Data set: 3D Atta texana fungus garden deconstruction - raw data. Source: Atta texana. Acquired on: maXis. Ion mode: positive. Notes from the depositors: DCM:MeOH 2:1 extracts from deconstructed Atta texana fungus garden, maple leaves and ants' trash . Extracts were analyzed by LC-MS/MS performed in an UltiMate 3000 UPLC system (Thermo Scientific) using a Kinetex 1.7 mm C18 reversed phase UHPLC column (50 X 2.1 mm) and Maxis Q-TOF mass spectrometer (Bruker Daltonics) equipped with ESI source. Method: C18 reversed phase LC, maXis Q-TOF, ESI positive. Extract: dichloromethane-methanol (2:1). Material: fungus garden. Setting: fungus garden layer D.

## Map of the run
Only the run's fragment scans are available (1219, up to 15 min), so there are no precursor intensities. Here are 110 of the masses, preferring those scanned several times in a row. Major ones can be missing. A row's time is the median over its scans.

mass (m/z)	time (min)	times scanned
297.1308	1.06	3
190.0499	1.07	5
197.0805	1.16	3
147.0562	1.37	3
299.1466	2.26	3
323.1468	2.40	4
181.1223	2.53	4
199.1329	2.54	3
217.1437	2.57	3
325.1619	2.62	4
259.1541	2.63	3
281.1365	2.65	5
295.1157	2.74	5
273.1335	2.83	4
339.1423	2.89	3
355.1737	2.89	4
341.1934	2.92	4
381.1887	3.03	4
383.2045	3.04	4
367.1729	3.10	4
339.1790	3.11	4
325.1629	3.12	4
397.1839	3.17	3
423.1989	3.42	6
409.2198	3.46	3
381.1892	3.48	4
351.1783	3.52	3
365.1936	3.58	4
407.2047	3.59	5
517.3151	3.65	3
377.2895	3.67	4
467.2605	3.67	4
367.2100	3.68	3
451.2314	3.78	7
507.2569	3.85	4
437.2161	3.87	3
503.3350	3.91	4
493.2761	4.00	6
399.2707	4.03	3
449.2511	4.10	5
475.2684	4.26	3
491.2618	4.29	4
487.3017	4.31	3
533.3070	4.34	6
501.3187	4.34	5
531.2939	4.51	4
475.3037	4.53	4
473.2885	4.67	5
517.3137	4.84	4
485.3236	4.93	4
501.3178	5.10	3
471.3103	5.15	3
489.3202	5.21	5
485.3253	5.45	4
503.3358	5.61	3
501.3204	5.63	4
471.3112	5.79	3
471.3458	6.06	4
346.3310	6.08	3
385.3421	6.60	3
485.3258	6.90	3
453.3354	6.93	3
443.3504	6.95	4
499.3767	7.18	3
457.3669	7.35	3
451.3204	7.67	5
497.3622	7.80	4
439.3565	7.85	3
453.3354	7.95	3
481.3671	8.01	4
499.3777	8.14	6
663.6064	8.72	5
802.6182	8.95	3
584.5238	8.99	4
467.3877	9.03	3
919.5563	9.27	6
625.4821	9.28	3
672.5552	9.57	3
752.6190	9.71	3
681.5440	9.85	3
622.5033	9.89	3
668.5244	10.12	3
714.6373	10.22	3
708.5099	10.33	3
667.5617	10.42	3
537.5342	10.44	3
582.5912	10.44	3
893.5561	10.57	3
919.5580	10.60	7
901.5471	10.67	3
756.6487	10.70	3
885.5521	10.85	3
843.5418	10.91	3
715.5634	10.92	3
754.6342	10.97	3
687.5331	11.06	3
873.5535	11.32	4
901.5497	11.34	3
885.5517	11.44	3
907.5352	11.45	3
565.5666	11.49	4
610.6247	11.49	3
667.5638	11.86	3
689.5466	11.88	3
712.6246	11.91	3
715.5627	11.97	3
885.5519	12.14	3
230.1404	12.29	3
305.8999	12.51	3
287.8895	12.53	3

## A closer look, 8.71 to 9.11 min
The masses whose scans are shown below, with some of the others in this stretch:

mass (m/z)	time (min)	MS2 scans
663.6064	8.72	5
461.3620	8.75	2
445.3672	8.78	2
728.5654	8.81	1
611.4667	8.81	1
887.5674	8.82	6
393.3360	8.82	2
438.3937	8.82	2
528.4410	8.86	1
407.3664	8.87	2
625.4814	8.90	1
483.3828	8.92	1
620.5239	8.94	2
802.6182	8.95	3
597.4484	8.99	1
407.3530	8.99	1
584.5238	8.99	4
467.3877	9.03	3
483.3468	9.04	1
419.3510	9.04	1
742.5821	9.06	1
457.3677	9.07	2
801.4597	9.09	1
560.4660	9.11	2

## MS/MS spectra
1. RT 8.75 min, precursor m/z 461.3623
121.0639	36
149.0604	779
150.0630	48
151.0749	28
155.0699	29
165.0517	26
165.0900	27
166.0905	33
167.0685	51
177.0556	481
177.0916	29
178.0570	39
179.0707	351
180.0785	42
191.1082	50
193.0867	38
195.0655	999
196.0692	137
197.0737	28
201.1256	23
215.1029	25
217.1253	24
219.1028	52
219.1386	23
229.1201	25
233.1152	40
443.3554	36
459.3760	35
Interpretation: [M+H]+ of C29H48O4; a weak lead is Cc1c(C)c2c(c(C(=O)O)c1O)CCC(C)(CCCC(C)CCCC(C)CCCC(C)C)O2 or something close to it.
Assigned peaks: 149.0604: C9H9O2+; 179.0707: C10H11O3+; 195.0655: C10H11O4+
Possible structures for C29H48O4 [M+H]+ (probability): Cc1c(C)c2c(c(C(=O)O)c1O)CCC(C)(CCCC(C)CCCC(C)CCCC(C)C)O2 23%; Cc1c(O)c(C)c(C(=O)O)c2c1CCC(C)(CCCC(C)CCCC(C)CCCC(C)C)O2 7%; CCCCCCCCCCCCCCCCC1(C)CCc2c(c(C)c(C)c(O)c2C(=O)O)O1 6%; Cc1c(O)c(C(=O)O)c(C)c2c1CCC(C)(CCCC(C)CCCC(C)CCCC(C)C)O2 (in silico) 4%; not listed 60%

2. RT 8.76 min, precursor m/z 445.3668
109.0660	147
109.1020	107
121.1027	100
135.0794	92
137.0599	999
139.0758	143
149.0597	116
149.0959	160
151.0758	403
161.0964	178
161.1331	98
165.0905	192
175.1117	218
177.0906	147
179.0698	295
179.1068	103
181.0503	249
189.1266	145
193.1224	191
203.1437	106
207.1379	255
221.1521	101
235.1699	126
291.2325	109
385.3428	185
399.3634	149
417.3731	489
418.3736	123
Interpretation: Tentative composition C29H49O3+.
Assigned peaks: 109.1020: C8H13+; 135.0794: C9H11O+; 137.0599: C8H9O2+; 139.0758: C8H11O2+; 149.0597: C9H9O2+; 149.0959: C10H13O+; 151.0758: C9H11O2+; 161.0964: C11H13O+; 161.1331: C12H17+; 165.0905: C10H13O2+; 175.1117: C12H15O+; 177.0906: C11H13O2+; 179.0698: C10H11O3+; 179.1068: C11H15O2+; 189.1266: C13H17O+; 193.1224: C12H17O2+; 203.1437: C14H19O+; 207.1379: C13H19O2+; 235.1699: C15H23O2+; 291.2325: C19H31O2+; 399.3634: C28H47O+; 417.3731: C28H49O2+

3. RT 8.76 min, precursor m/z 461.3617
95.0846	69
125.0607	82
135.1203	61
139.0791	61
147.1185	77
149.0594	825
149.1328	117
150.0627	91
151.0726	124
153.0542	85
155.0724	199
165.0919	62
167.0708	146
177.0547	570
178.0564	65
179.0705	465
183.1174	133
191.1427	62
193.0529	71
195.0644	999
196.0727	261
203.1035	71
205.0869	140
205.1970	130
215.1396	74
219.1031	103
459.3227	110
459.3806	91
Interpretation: [M+H]+ of C29H48O4; a weak lead is Cc1c(C)c2c(c(C(=O)O)c1O)CCC(C)(CCCC(C)CCCC(C)CCCC(C)C)O2 or something close to it. A better scan would help confirm this.
Assigned peaks: 95.0846: C7H11+; 149.0594: C9H9O2+; 149.1328: C11H17+; 153.0542: C8H9O3+; 167.0708: C9H11O3+; 177.0547: C10H9O3+; 179.0705: C10H11O3+; 183.1174: C14H15+; 191.1427: C13H19O+; 195.0644: C10H11O4+; 196.0727: C10H12O4+•
Possible structures for C29H48O4 [M+H]+ (probability): Cc1c(C)c2c(c(C(=O)O)c1O)CCC(C)(CCCC(C)CCCC(C)CCCC(C)C)O2 20%; Cc1c(O)c(C)c(C(=O)O)c2c1CCC(C)(CCCC(C)CCCC(C)CCCC(C)C)O2 7%; CCCCCCCCCCCCCCCCC1(C)CCc2c(c(C)c(C)c(O)c2C(=O)O)O1 5%; Cc1c(O)c(C(=O)O)c(C)c2c1CCC(C)(CCCC(C)CCCC(C)CCCC(C)C)O2 (in silico) 3%; not listed 65%

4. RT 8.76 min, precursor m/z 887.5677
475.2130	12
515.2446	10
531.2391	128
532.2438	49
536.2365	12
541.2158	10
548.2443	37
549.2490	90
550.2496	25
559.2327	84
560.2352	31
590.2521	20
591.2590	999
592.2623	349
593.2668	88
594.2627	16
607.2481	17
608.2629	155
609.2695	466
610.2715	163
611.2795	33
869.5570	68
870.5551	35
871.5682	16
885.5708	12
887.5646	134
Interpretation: Tentative composition C55H75N4O6+. Another ion of the same compound would help confirm this.
Assigned peaks: 531.2391: C33H31N4O3+; 549.2490: C33H33N4O4+; 559.2327: C34H31N4O4+; 591.2590: C35H35N4O5+; 608.2629: C35H36N4O6+•; 609.2695: C35H37N4O6+; 869.5570: C55H73N4O5+; 887.5646: C55H75N4O6+ precursor

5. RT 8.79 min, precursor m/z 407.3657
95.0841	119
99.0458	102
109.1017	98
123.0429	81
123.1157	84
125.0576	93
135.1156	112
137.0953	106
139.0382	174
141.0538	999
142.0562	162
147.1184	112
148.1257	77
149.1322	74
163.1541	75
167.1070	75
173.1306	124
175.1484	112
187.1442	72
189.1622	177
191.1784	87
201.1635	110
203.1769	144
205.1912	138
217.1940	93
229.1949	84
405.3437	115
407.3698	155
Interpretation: Composition C30H47+; not identified further. A better scan would help confirm this. Some main peaks are unassigned, so the spectrum may be mixed.

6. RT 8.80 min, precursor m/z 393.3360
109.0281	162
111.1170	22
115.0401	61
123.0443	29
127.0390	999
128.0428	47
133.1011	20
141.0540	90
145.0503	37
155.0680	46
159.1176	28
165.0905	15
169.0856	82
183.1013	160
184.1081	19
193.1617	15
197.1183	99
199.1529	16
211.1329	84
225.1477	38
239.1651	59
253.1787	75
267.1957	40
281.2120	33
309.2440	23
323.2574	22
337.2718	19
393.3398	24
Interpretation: Tentative composition C25H45O3+. A better scan would help confirm this.
Assigned peaks: 109.0281: C6H5O2+; 127.0390: C6H7O3+; 141.0540: C7H9O3+; 169.0856: C9H13O3+; 183.1013: C10H15O3+; 211.1329: C12H19O3+; 239.1651: C14H23O3+; 253.1787: C15H25O3+; 393.3398: C25H45O3+ precursor

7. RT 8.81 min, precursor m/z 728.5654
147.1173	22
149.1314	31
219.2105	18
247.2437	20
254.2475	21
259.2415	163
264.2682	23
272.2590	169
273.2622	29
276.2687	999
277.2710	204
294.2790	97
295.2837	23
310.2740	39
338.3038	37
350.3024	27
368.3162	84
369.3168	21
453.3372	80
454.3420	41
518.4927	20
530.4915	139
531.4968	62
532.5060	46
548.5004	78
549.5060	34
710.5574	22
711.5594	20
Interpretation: Lipid HexCer 35:2;O3 (C41H77NO9, [M+H]+); chains and positions are not fixed.
Assigned peaks: 259.2415: C19H31+; 272.2590: C16H34NO2+; 276.2687: C19H34N+; 294.2790: C19H36NO+; 368.3162: C22H42NO3+; 530.4915: C35H64NO2+; 532.5060: C35H66NO2+; 548.5004: C35H66NO3+

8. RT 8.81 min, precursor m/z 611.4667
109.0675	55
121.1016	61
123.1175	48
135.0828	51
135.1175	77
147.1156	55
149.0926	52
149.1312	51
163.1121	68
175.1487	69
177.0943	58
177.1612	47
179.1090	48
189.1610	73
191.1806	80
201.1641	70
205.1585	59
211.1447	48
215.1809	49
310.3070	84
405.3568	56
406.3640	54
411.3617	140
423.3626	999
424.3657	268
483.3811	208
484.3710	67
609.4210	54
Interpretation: Tentative composition C39H63O5+.
Assigned peaks: 123.1175: C9H15+; 163.1121: C11H15O+; 175.1487: C13H19+; 201.1641: C15H21+; 205.1585: C14H21O+; 405.3568: C23H49O5+; 411.3617: C29H47O+; 423.3626: C30H47O+; 483.3811: C32H51O3+
Possible structures for C39H62O5 [M+H]+ (probability): C=C(C)C1CCC2(COC(=O)CC3(CC(=O)O)CCCC3)CCC3(C)C(CCC4C5(C)CCC(O)C(C)(C)C5CCC43C)C12 4%; C=C(C)C1CCC2(CCC=O)CCC3(C)C(CCC4C5(C)CCC(OC(=O)CC(C)(C)CC(=O)O)C(C)(C)C5CCC43C)C12 3%; C=C(C)C1CCC2(CC(C)=O)CCC3(C)C(CCC4C5(C)CCC(OC(=O)CC(C)(C)CC(=O)O)C(C)(C)C5CCC43C)C12 3%; not listed 90%

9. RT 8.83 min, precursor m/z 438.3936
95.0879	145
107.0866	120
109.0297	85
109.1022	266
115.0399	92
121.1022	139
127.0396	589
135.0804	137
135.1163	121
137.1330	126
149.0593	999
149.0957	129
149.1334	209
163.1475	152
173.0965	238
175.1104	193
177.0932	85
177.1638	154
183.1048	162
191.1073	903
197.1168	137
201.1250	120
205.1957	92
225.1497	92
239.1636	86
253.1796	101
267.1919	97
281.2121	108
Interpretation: Tentative composition C27H52NO3+. A better scan would help confirm this.
Assigned peaks: 127.0396: C6H7O3+; 135.0804: C9H11O+; 137.1330: C10H17+; 149.0593: C9H9O2+; 149.0957: C10H13O+; 163.1475: C12H19+; 173.0965: C12H13O+; 177.1638: C13H21+; 191.1073: C12H15O2+; 197.1168: C11H17O3+; 205.1957: C15H25+; 239.1636: C14H23O3+; 253.1796: C15H25O3+; 281.2121: C17H29O3+

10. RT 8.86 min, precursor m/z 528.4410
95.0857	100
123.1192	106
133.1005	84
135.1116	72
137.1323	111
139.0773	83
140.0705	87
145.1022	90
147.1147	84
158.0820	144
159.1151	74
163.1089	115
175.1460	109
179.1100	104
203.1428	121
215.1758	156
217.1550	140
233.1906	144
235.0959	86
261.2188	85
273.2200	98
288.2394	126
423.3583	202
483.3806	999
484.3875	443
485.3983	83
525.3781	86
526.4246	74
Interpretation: Tentative composition C34H58NO3+. A better scan would help confirm this.
Assigned peaks: 95.0857: C7H11+; 137.1323: C10H17+; 158.0820: C7H12NO3+; 203.1428: C14H19O+; 233.1906: C16H25O+; 273.2200: C19H29O+; 483.3806: C32H51O3+; 485.3983: C32H53O3+

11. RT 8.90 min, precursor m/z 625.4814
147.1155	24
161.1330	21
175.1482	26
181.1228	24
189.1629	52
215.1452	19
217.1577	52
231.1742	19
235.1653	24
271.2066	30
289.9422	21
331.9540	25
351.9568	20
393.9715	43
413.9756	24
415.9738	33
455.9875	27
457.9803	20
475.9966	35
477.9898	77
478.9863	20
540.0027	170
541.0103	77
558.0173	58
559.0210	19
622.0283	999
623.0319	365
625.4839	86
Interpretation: Tentative composition C38H66NaO5+. Another ion of the same compound would help confirm this. Some main peaks are unassigned, so the spectrum may be mixed.

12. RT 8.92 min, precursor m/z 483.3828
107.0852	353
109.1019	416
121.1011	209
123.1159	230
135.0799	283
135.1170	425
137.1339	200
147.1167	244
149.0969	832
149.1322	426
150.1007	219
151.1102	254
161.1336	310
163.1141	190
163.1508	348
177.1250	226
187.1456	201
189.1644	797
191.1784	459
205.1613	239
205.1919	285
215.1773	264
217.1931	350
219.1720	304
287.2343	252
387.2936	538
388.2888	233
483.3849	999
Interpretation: Composition C32H51O3+; not identified further.

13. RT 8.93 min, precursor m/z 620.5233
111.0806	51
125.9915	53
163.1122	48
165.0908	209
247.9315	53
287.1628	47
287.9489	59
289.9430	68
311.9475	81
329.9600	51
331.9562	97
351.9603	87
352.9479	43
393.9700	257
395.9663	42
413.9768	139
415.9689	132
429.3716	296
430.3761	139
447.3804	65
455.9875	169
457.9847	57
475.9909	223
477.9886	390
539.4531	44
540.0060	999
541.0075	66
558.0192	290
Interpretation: Tentative composition C38H70NO5+. Some main peaks are unassigned, so the spectrum may be mixed.

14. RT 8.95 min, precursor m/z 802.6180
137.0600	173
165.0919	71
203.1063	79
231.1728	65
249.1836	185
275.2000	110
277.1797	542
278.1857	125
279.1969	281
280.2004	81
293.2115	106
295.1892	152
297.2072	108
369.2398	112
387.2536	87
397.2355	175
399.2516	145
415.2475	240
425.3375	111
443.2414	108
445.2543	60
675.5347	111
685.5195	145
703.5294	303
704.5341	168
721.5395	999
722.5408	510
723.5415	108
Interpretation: Tentative composition C48H84NO8+.
Assigned peaks: 137.0600: C8H9O2+; 203.1063: C13H15O2+; 249.1836: C16H25O2+; 275.2000: C18H27O2+; 277.1797: C17H25O3+; 279.1969: C20H25N+•; 293.2115: C18H29O3+; 295.1892: C17H27O4+; 297.2072: C17H29O4+; 387.2536: C24H35O4+; 397.2355: C25H33O4+; 399.2516: C25H35O4+; 415.2475: C25H35O5+; 675.5347: C45H71O4+; 685.5195: C46H69O4+; 703.5294: C46H71O5+; 704.5341: C46H72O5+•; 721.5395: C46H73O6+

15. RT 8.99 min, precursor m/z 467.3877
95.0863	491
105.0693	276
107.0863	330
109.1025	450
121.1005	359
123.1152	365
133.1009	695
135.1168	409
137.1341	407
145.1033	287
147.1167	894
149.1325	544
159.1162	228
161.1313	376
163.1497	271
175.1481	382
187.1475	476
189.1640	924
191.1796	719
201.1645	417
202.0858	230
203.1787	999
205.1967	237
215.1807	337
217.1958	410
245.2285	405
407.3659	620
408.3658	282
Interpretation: Composition C32H51O2+; not identified further. Class: Prenol lipids.
Assigned peaks: 95.0863: C7H11+; 105.0693: C8H9+; 107.0863: C8H11+; 149.1325: C11H17+; 159.1162: C12H15+; 175.1481: C13H19+; 187.1475: C14H19+; 189.1640: C14H21+; 191.1796: C14H23+; 201.1645: C15H21+; 203.1787: C15H23+; 217.1958: C16H25+; 407.3659: C30H47+

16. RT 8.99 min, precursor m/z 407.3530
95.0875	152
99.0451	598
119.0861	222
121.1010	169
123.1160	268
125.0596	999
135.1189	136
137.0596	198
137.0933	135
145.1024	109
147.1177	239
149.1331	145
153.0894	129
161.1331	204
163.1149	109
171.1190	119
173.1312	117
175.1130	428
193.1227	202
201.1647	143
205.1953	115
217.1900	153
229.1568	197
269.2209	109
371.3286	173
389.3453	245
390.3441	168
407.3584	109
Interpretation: Tentative composition C26H47O3+. A better scan would help confirm this.

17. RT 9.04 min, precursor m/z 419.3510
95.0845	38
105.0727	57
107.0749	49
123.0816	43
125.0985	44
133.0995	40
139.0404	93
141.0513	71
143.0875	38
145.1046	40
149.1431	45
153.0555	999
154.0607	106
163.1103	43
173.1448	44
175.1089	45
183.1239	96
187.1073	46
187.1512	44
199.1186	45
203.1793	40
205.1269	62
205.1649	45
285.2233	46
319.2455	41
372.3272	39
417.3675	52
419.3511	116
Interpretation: Likely formula C27H46O3 ([M+H]+, ion C27H47O3+). A better scan would help confirm this.
Assigned peaks: 153.0555: C8H9O3+; 419.3511: C27H47O3+ precursor
Possible structures for C27H46O3 [M+H]+ (probability): CCCCCCCCCCCCCCCCCCCCC1=CC(=O)C=C(OC)C1=O (in silico) 7%; COc1c(O)cc(O)cc1CCC(C)CCCC(C)CCCC(C)CCC=C(C)C 3%; not listed 90%

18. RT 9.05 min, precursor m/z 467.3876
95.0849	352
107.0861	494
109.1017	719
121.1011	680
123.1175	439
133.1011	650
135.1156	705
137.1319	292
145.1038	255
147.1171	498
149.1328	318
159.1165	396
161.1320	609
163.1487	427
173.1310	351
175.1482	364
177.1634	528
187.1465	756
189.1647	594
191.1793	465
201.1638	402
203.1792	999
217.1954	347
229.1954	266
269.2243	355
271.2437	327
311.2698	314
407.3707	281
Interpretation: Likely formula C32H50O2 ([M+H]+, ion C32H51O2+).
Assigned peaks: 95.0849: C7H11+; 107.0861: C8H11+; 109.1017: C8H13+; 123.1175: C9H15+; 137.1319: C10H17+; 149.1328: C11H17+; 159.1165: C12H15+; 161.1320: C12H17+; 163.1487: C12H19+; 175.1482: C13H19+; 177.1634: C13H21+; 191.1793: C14H23+; 201.1638: C15H21+; 203.1792: C15H23+; 217.1954: C16H25+; 229.1954: C17H25+

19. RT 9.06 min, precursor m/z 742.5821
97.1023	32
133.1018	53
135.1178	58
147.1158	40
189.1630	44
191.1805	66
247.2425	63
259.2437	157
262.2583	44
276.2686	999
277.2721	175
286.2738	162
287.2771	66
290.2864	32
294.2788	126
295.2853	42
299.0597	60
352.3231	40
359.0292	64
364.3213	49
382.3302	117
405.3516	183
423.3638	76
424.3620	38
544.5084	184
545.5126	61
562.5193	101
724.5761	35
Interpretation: Lipid HexCer 36:2;O3 (C42H79NO9, [M+H]+); chains and positions are not fixed.
Assigned peaks: 189.1630: C14H21+; 247.2425: C18H31+; 276.2686: C19H34N+; 286.2738: C17H36NO2+; 294.2788: C19H36NO+; 364.3213: C23H42NO2+; 382.3302: C23H44NO3+; 405.3516: C30H45+; 544.5084: C36H66NO2+; 562.5193: C36H68NO3+

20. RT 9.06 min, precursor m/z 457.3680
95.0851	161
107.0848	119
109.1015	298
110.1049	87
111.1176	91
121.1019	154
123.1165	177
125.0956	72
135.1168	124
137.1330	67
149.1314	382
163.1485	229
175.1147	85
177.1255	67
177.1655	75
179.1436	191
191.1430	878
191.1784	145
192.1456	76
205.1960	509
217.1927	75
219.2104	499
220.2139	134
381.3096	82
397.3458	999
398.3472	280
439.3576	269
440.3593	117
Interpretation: Likely formula C30H48O3 ([M+H]+, ion C30H49O3+).
Assigned peaks: 95.0851: C7H11+; 107.0848: C8H11+; 109.1015: C8H13+; 111.1176: C8H15+; 123.1165: C9H15+; 125.0956: C8H13O+; 137.1330: C10H17+; 149.1314: C11H17+; 163.1485: C12H19+; 179.1436: C12H19O+; 191.1430: C13H19O+; 191.1784: C14H23+; 219.2104: C16H27+; 397.3458: C28H45O+; 439.3576: C30H47O2+

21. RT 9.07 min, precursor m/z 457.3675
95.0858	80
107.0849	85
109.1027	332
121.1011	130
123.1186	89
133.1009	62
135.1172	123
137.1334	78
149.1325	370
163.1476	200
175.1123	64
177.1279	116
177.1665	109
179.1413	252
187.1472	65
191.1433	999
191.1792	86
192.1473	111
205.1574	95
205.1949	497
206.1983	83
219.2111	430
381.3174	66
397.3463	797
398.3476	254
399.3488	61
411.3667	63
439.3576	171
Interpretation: Composition C30H49O3+; not identified further.
Assigned peaks: 95.0858: C7H11+; 107.0849: C8H11+; 149.1325: C11H17+; 163.1476: C12H19+; 175.1123: C12H15O+; 177.1279: C12H17O+; 187.1472: C14H19+; 191.1433: C13H19O+; 191.1792: C14H23+; 205.1574: C14H21O+; 205.1949: C15H25+; 219.2111: C16H27+; 397.3463: C28H45O+; 439.3576: C30H47O2+

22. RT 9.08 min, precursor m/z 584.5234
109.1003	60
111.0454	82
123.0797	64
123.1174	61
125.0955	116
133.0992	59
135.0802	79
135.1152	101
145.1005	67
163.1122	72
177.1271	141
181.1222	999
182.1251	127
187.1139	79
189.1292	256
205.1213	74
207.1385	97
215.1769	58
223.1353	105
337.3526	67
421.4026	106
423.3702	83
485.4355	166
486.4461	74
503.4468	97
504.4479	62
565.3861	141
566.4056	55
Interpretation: Likely formula C35H66O5 ([M+NH4]+, ion C35H70NO5+).
Assigned peaks: 109.1003: C8H13+; 123.0797: C8H11O+; 123.1174: C9H15+; 125.0955: C8H13O+; 135.0802: C9H11O+; 163.1122: C11H15O+; 177.1271: C12H17O+; 181.1222: C11H17O2+; 205.1213: C13H17O2+; 207.1385: C13H19O2+; 421.4026: C28H53O2+; 485.4355: C33H57O2+; 503.4468: C33H59O3+

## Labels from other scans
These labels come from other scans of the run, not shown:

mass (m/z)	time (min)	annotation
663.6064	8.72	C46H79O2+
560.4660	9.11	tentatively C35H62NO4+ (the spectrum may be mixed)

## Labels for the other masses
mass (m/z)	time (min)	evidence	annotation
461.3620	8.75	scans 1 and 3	tentatively Cc1c(C)c2c(c(C(=O)O)c1O)CCC(C)(CCCC(C)CCCC(C)CCCC(C)C)O2 or an isomer, C29H48O4 [M+H]+
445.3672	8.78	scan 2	tentatively C29H49O3+
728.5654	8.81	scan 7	HexCer 35:2;O3, C41H77NO9 [M+H]+
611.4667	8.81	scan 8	tentatively C39H63O5+
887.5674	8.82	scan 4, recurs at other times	tentatively C55H75N4O6+ (perhaps background, or a peak's tail)
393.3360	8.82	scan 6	tentatively C25H45O3+
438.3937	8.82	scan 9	tentatively C27H52NO3+
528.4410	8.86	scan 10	tentatively C34H58NO3+
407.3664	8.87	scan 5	probably C30H47+ (the spectrum may be mixed)
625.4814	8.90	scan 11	tentatively C38H66NaO5+ (the spectrum may be mixed)
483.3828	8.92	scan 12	probably C32H51O3+
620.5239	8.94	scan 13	tentatively C38H70NO5+ (the spectrum may be mixed)
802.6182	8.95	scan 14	tentatively C48H84NO8+
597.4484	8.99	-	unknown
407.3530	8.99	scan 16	tentatively C26H47O3+
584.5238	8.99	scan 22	probably C35H66O5 [M+NH4]+
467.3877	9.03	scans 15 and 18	probably C32H50O2 [M+H]+
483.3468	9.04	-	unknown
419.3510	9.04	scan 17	probably C27H46O3 [M+H]+
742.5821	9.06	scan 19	HexCer 36:2;O3, C42H79NO9 [M+H]+
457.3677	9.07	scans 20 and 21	probably C30H48O3 [M+H]+
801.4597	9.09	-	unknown